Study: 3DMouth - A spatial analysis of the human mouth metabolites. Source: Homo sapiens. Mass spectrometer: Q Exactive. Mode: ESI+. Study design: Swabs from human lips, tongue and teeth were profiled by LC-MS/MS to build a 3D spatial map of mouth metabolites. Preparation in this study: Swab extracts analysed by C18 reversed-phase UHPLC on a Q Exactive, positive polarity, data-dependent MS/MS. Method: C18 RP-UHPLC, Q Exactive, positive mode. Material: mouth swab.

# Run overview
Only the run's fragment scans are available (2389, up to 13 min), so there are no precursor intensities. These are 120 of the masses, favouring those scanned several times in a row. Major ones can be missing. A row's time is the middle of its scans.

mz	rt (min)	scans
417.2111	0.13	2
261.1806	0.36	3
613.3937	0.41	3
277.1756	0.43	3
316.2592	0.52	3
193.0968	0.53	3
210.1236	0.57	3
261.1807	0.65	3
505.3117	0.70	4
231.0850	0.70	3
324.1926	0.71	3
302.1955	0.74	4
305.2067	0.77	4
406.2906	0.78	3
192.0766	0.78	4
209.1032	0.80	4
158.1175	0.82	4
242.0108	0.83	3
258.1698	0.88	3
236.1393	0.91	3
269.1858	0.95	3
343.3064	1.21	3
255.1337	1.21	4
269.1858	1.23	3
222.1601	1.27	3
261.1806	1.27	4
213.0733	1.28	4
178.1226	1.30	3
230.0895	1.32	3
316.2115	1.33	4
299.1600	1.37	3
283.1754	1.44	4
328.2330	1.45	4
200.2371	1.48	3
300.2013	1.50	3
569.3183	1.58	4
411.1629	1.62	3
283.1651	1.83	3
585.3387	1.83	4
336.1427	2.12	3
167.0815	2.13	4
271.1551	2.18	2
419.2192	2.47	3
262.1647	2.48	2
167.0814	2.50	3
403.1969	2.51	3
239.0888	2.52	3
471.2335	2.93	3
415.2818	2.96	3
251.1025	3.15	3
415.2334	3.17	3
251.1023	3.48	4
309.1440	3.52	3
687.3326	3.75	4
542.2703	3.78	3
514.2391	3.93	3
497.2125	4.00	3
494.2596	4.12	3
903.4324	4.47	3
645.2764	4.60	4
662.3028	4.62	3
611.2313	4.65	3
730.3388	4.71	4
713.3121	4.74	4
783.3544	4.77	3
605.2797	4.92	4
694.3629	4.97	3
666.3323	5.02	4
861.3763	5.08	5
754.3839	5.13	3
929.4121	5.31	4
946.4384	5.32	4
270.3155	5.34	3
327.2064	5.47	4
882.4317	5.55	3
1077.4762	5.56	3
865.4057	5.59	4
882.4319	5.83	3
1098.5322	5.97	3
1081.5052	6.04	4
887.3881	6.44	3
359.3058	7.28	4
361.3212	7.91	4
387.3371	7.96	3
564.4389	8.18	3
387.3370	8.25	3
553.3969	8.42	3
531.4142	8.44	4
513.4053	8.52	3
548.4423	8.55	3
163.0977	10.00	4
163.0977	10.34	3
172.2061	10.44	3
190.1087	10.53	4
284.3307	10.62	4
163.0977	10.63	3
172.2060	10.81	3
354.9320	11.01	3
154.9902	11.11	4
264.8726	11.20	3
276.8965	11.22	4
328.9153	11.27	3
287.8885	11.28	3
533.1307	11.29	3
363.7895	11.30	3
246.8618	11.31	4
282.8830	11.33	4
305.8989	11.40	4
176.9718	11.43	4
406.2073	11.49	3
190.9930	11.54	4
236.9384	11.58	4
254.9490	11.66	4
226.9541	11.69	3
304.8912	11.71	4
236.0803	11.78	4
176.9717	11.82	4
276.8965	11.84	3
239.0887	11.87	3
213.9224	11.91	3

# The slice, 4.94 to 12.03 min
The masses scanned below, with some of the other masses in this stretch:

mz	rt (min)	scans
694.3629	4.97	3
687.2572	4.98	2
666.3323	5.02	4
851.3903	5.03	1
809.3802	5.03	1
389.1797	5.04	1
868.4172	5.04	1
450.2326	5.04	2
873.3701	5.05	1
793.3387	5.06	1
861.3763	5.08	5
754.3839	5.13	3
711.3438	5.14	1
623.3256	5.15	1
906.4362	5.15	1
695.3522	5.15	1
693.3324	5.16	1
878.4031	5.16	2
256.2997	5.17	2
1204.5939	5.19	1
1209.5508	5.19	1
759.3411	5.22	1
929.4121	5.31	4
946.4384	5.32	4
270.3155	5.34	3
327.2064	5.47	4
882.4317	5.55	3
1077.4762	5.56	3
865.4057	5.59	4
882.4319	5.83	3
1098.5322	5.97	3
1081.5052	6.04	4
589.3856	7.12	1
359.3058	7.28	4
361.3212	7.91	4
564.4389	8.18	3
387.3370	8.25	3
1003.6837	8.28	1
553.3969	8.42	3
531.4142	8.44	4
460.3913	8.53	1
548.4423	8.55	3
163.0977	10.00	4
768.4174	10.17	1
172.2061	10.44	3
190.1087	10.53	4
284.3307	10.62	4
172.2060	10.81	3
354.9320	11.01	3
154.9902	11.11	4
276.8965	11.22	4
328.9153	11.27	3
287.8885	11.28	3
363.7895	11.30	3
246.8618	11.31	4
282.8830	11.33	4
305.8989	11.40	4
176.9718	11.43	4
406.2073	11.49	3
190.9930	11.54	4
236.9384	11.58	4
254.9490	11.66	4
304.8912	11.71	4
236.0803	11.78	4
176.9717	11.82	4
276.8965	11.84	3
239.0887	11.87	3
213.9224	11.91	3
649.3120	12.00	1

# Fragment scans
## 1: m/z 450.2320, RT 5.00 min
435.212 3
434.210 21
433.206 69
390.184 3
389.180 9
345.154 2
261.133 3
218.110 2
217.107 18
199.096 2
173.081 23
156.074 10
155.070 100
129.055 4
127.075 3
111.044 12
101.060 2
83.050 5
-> Likely 1,4,7,14,17,20-hexaoxacyclohexacosane-8,13,21,26-tetrone, O=C1CCCCC(=O)OCCOCCOC(=O)CCCCC(=O)OCCOCCO1 (C20H32O10, [M+NH4]+). Confidence 0.74.
Possible structures for C20H32O10 [M+NH4]+ (probability): 1,4,7,14,17,20-hexaoxacyclohexacosane-8,13,21,26-tetrone, O=C1CCCCC(=O)OCCOCCOC(=O)CCCCC(=O)OCCOCCO1 74% | none of these 26%
Peaks: 433.206 = C20H33O10+ | 389.180 = C18H29O9+ | 217.107 = C10H17O5+ | 129.055 = C6H9O3+ | 111.044 = C6H7O2+ | 83.050 = C5H7O+

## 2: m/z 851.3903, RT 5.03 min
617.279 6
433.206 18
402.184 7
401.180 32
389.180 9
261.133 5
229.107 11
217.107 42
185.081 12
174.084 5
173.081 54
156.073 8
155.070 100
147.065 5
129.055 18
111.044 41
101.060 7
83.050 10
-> Ion formula probably C39H63O20+. Confidence 0.69.
Peaks: 617.279 = C29H45O14+ | 261.133 = C12H21O6+ | 229.107 = C11H17O5+ | 217.107 = C10H17O5+ | 185.081 = C9H13O4+ | 147.065 = C6H11O4+ | 129.055 = C6H9O3+ | 111.044 = C6H7O2+ | 101.060 = C5H9O2+ | 83.050 = C5H7O+

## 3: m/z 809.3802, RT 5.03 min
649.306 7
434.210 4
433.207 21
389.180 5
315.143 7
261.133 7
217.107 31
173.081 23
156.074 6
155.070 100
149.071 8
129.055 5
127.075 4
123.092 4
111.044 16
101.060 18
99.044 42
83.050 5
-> Ion formula probably C37H61O19+. Another ion of the same compound would help confirm this. Confidence 0.60.
Peaks: 649.306 = C30H49O15+ | 315.143 = C15H23O7+ | 261.133 = C12H21O6+ | 217.107 = C10H17O5+ | 129.055 = C6H9O3+ | 111.044 = C6H7O2+ | 101.060 = C5H9O2+ | 99.044 = C5H7O2+ | 83.050 = C5H7O+

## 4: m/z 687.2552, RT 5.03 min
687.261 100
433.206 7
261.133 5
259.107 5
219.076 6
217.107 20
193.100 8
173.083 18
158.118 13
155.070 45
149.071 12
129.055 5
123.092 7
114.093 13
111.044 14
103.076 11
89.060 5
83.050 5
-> Ion formula probably C30H48KO15+. Another ion of the same compound would help confirm this. Confidence 0.55.
Peaks: 687.261 = precursor | 433.206 = C20H33O10+ | 261.133 = C12H21O6+ | 217.107 = C10H17O5+ | 129.055 = C6H9O3+ | 111.044 = C6H7O2+ | 103.076 = C5H11O2+ | 89.060 = C4H9O2+ | 83.050 = C5H7O+

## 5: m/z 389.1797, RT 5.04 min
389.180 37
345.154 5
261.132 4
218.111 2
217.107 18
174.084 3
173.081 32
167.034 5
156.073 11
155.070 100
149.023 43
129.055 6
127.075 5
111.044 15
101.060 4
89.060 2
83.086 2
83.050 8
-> Tentatively 1,4,7,14,17-pentaoxacyclotricosane-8,13,18,23-tetrone, O=C1CCCCC(=O)OCCOC(=O)CCCCC(=O)OCCOCCO1 (C18H28O9, [M+H]+). Confidence 0.65.
Possible structures for C18H28O9 [M+H]+ (probability): 1,4,7,14,17-pentaoxacyclotricosane-8,13,18,23-tetrone, O=C1CCCCC(=O)OCCOC(=O)CCCCC(=O)OCCOCCO1 65% | none of these 35%
Peaks: 389.180 = precursor | 345.154 = C16H25O8+ | 261.132 = C12H21O6+ | 217.107 = C10H17O5+ | 167.034 = C8H7O4+ | 149.023 = C8H5O3+ | 129.055 = C6H9O3+ | 127.075 = C7H11O2+ | 111.044 = C6H7O2+ | 83.050 = C5H7O+

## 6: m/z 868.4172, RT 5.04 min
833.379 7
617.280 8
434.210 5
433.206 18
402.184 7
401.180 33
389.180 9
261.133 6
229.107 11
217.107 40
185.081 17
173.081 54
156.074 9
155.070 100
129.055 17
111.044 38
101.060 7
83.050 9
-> Ion formula probably C39H66NO20+. Confidence 0.85.
Peaks: 833.379 = C39H61O19+ | 617.280 = C29H45O14+ | 261.133 = C12H21O6+ | 229.107 = C11H17O5+ | 217.107 = C10H17O5+ | 185.081 = C9H13O4+ | 129.055 = C6H9O3+ | 111.044 = C6H7O2+ | 101.060 = C5H9O2+ | 83.050 = C5H7O+

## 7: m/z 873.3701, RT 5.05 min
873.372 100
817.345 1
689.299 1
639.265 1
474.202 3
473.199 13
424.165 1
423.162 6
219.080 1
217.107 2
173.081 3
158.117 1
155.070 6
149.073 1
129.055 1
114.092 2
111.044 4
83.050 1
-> Ion formula probably C39H62NaO20+. Another ion of the same compound would help confirm this. Confidence 0.83.
Peaks: 873.372 = precursor | 129.055 = C6H9O3+ | 111.044 = C6H7O2+ | 83.050 = C5H7O+

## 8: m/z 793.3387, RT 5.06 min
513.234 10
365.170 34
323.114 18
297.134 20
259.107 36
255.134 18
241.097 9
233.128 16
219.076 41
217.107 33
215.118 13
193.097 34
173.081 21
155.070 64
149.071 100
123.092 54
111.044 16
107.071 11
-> Small ions: 107.071 C4H11O3+. Formula: undetermined. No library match.

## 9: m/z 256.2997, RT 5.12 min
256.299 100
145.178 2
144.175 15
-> The ion is C17H38N+. Confidence 1.00.
Peaks: 256.299 = precursor | 144.175 = C9H22N+

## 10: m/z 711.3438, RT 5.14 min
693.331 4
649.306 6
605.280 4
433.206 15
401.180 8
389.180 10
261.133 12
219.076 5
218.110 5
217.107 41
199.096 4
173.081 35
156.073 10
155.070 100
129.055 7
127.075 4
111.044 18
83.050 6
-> Ion formula probably C32H55O17+. Confidence 0.55.
Peaks: 693.331 = C32H53O16+ | 649.306 = C30H49O15+ | 605.280 = C28H45O14+ | 433.206 = C20H33O10+ | 401.180 = C19H29O9+ | 261.133 = C12H21O6+ | 217.107 = C10H17O5+ | 199.096 = C10H15O4+ | 129.055 = C6H9O3+ | 111.044 = C6H7O2+ | 83.050 = C5H7O+

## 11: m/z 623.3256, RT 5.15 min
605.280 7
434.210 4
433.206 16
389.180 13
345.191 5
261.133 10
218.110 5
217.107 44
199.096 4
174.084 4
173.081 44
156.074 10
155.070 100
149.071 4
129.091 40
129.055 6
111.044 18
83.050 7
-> Ion formula probably C29H51O14+. Another ion of the same compound would help confirm this. Confidence 0.78.
Peaks: 433.206 = C20H33O10+ | 389.180 = C18H29O9+ | 345.191 = C17H29O7+ | 261.133 = C12H21O6+ | 217.107 = C10H17O5+ | 199.096 = C10H15O4+ | 129.091 = C7H13O2+ | 129.055 = C6H9O3+ | 111.044 = C6H7O2+ | 83.050 = C5H7O+

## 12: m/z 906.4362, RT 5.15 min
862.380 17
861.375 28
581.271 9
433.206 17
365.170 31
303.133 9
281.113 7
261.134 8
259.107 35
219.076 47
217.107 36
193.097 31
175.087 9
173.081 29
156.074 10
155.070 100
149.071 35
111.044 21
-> Losses from the precursor: C2H7N to 861.375. Formula: undetermined. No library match.

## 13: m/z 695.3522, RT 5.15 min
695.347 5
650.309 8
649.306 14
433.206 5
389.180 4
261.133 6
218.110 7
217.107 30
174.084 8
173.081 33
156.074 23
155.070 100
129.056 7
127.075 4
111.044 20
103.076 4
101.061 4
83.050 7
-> Ion formula probably C32H55O16+. A better scan would help confirm this. Confidence 0.54.
Peaks: 695.347 = precursor | 649.306 = C30H49O15+ | 433.206 = C20H33O10+ | 389.180 = C18H29O9+ | 261.133 = C12H21O6+ | 217.107 = C10H17O5+ | 129.056 = C6H9O3+ | 111.044 = C6H7O2+ | 103.076 = C5H11O2+ | 83.050 = C5H7O+

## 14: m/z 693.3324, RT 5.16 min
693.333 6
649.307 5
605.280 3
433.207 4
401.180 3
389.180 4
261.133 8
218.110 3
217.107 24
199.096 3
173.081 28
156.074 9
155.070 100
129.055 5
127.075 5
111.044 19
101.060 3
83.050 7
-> Ion C32H53O16+, likely [M+H]+ of C32H52O16; structure open. Confidence 0.77.
Peaks: 693.333 = precursor | 649.307 = C30H49O15+ | 433.207 = C20H33O10+ | 261.133 = C12H21O6+ | 217.107 = C10H17O5+ | 129.055 = C6H9O3+ | 127.075 = C7H11O2+ | 111.044 = C6H7O2+ | 83.050 = C5H7O+

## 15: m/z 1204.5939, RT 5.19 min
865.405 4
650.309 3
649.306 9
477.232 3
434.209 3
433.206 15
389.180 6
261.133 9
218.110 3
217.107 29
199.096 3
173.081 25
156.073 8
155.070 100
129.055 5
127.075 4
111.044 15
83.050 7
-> Ion C54H94NO28+, likely [M+NH4]+ of C54H90O28; structure open. Confidence 0.77.
Peaks: 261.133 = C12H21O6+ | 217.107 = C10H17O5+ | 129.055 = C6H9O3+ | 127.075 = C7H11O2+ | 111.044 = C6H7O2+ | 83.050 = C5H7O+

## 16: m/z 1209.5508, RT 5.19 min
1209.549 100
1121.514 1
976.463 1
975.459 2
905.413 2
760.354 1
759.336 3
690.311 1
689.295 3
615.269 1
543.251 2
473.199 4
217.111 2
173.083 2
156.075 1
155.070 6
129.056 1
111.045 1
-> Elutes with scan 15, and the two masses fit one molecule, C54H90O28, as [M+NH4]+ there and [M+Na]+ here. So this ion is probably C54H90NaO28+.
Peaks: 1209.549 = precursor | 129.056 = C6H9O3+ | 111.045 = C6H7O2+

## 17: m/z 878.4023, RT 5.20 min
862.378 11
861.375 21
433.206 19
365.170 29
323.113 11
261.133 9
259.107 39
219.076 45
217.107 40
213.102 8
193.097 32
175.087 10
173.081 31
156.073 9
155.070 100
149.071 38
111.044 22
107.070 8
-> Ion formula probably C41H60N5O16+. Confidence 0.58.
Peaks: 862.378 = C40H56N5O16+ | 861.375 = C41H57N4O16+ | 219.076 = C11H11N2O3+ | 213.102 = C13H13N2O+ | 193.097 = C10H13N2O2+ | 149.071 = C8H9N2O+ | 111.044 = C6H7O2+ | 107.070 = C4H11O3+

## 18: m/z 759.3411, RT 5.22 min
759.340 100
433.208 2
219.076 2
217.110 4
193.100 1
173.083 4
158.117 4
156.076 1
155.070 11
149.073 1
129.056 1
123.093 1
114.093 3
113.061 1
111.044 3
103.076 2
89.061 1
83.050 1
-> Ion C34H56NaO17+, likely [M+Na]+ of C34H56O17; structure open. Another ion of the same compound would help confirm this. Confidence 0.79.
Peaks: 759.340 = precursor | 129.056 = C6H9O3+ | 113.061 = C6H9O2+ | 111.044 = C6H7O2+ | 103.076 = C5H11O2+ | 89.061 = C4H9O2+ | 83.050 = C5H7O+

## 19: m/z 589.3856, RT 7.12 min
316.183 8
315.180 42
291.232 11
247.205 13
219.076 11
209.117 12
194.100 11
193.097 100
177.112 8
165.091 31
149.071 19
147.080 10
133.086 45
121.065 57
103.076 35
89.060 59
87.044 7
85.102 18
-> Small ions: 89.060 C4H9O2+, 87.044 C4H7O2+, 85.102 C6H13+. Often a marker: 89.060 (polyethylene glycol unit); isomers are possible. Formula: undetermined. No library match.

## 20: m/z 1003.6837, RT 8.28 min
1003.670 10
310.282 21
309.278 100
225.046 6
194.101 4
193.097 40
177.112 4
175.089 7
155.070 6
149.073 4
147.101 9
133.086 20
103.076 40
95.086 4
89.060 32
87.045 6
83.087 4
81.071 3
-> Small ions: 89.060 C4H9O2+, 87.045 C4H7O2+. Often a marker: 89.060 (polyethylene glycol unit); isomers are possible. Formula: undetermined. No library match.

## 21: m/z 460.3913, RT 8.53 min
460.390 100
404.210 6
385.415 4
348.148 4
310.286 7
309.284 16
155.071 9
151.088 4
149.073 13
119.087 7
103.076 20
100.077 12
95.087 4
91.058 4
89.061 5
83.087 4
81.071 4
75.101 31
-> Small ions: 95.087 C7H11+, 89.061 C4H9O2+, 83.087 C6H11+, 81.071 C6H9+. Often a marker: 89.061 (polyethylene glycol unit); isomers are possible. Formula: undetermined. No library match.

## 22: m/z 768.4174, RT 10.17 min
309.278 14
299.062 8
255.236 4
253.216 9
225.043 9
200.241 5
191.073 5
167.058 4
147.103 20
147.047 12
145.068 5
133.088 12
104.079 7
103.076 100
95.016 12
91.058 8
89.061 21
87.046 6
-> Small ions: 89.061 C4H9O2+, 87.046 C4H7O2+. Often a marker: 89.061 (polyethylene glycol unit); isomers are possible. Formula: undetermined. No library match.

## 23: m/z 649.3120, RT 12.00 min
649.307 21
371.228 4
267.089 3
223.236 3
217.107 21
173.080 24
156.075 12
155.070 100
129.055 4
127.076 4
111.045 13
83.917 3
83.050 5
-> Ion formula probably C30H49O15+. Confidence 0.66.
Possible structures for C30H48O15 [M+H]+ (probability): O=C1CCCCC(=O)OCCOCCOC(=O)CCCCC(=O)OCCOCCOC(=O)CCCCC(=O)OCCOCCO1 (in silico) 22% | none of these 78%
Peaks: 649.307 = precursor | 217.107 = C10H17O5+ | 129.055 = C6H9O3+ | 111.045 = C6H7O2+ | 83.050 = C5H7O+

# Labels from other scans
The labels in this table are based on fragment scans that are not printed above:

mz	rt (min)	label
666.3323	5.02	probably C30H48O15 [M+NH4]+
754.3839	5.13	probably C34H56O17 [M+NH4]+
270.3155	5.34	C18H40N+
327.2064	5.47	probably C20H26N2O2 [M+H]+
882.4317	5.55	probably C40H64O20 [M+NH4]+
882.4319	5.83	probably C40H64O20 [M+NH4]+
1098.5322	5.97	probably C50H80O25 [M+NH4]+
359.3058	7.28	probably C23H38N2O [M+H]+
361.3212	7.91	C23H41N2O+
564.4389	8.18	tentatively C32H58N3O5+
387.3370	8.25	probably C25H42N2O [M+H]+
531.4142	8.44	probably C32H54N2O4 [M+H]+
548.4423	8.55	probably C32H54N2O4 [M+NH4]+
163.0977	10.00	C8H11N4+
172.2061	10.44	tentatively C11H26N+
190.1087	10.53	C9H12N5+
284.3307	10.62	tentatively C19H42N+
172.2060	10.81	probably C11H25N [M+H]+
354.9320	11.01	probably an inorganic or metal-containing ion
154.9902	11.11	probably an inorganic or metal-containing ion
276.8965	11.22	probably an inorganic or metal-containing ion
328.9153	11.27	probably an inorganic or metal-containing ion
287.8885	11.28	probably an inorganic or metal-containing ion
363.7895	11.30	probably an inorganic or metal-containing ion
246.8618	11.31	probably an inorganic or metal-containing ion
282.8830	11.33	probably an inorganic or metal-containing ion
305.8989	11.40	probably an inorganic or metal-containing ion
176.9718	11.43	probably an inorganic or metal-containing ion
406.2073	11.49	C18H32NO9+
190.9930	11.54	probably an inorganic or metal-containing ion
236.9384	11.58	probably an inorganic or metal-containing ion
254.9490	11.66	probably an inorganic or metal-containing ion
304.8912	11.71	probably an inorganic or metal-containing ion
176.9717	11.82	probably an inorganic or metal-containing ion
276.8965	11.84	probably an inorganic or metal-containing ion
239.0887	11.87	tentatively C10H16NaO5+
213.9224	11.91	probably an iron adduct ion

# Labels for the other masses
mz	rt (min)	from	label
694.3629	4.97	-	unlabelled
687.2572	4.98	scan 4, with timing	probably [M+K]+ of the molecule that gives 666.3323 (C30H48O15)
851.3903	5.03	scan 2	tentatively C39H63O20+
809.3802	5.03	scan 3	tentatively C37H61O19+
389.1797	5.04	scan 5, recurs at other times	tentatively 1,4,7,14,17-pentaoxacyclotricosane-8,13,18,23-tetrone, C18H28O9 [M+H]+, usually a lab contaminant (perhaps background, or a peak's tail)
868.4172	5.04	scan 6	tentatively C39H66NO20+
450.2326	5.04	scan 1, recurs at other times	likely 1,4,7,14,17,20-hexaoxacyclohexacosane-8,13,21,26-tetrone, C20H32O10 [M+NH4]+, usually a lab contaminant (perhaps background, or a peak's tail)
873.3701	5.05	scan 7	tentatively C39H62NaO20+
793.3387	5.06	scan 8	unlabelled
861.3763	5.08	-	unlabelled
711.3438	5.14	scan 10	tentatively C32H55O17+
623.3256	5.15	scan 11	tentatively C29H51O14+
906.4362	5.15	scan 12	unlabelled
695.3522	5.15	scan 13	tentatively C32H55O16+
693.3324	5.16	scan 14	probably C32H52O16 [M+H]+
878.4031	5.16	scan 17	tentatively C41H60N5O16+
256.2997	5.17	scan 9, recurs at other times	C17H38N+ (perhaps background, or a peak's tail)
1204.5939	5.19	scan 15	probably C54H90O28 [M+NH4]+
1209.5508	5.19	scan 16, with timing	probably [M+Na]+ of the molecule that gives 1204.5939 (C54H90O28)
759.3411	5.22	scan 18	probably C34H56O17 [M+Na]+
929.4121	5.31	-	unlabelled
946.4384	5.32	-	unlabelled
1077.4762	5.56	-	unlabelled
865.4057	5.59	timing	probably [M+H]+ of the molecule that gives 882.4317 (C40H64O20)
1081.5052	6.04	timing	probably [M+H]+ of the molecule that gives 1098.5322 (C50H80O25)
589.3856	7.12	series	probably a PEG-type polymer or detergent, one of a series with steps of C2H4O
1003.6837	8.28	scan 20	unlabelled
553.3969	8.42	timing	probably [M+Na]+ of the molecule that gives 531.4142 (C32H54N2O4)
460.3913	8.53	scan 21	unlabelled
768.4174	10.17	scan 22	unlabelled
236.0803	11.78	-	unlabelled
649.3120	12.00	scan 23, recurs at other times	tentatively C30H49O15+ (perhaps background, or a peak's tail)

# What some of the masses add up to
- At 5.02 min, 2 masses probably come from one molecule, C30H48O15: 666.3323 [M+NH4]+ and 687.2572 [M+K]+.
- At 5.19 min, 2 masses probably come from one molecule, C54H90O28: 1204.5939 [M+NH4]+ and 1209.5508 [M+Na]+.
- At 5.55 min, 2 masses probably come from one molecule, C40H64O20: 882.4317 [M+NH4]+ and 865.4057 [M+H]+.
- At 5.97 min, 2 masses probably come from one molecule, C50H80O25: 1098.5322 [M+NH4]+ and 1081.5052 [M+H]+.
- At 8.44 min, 2 masses probably come from one molecule, C32H54N2O4: 531.4142 [M+H]+ and 553.3969 [M+Na]+.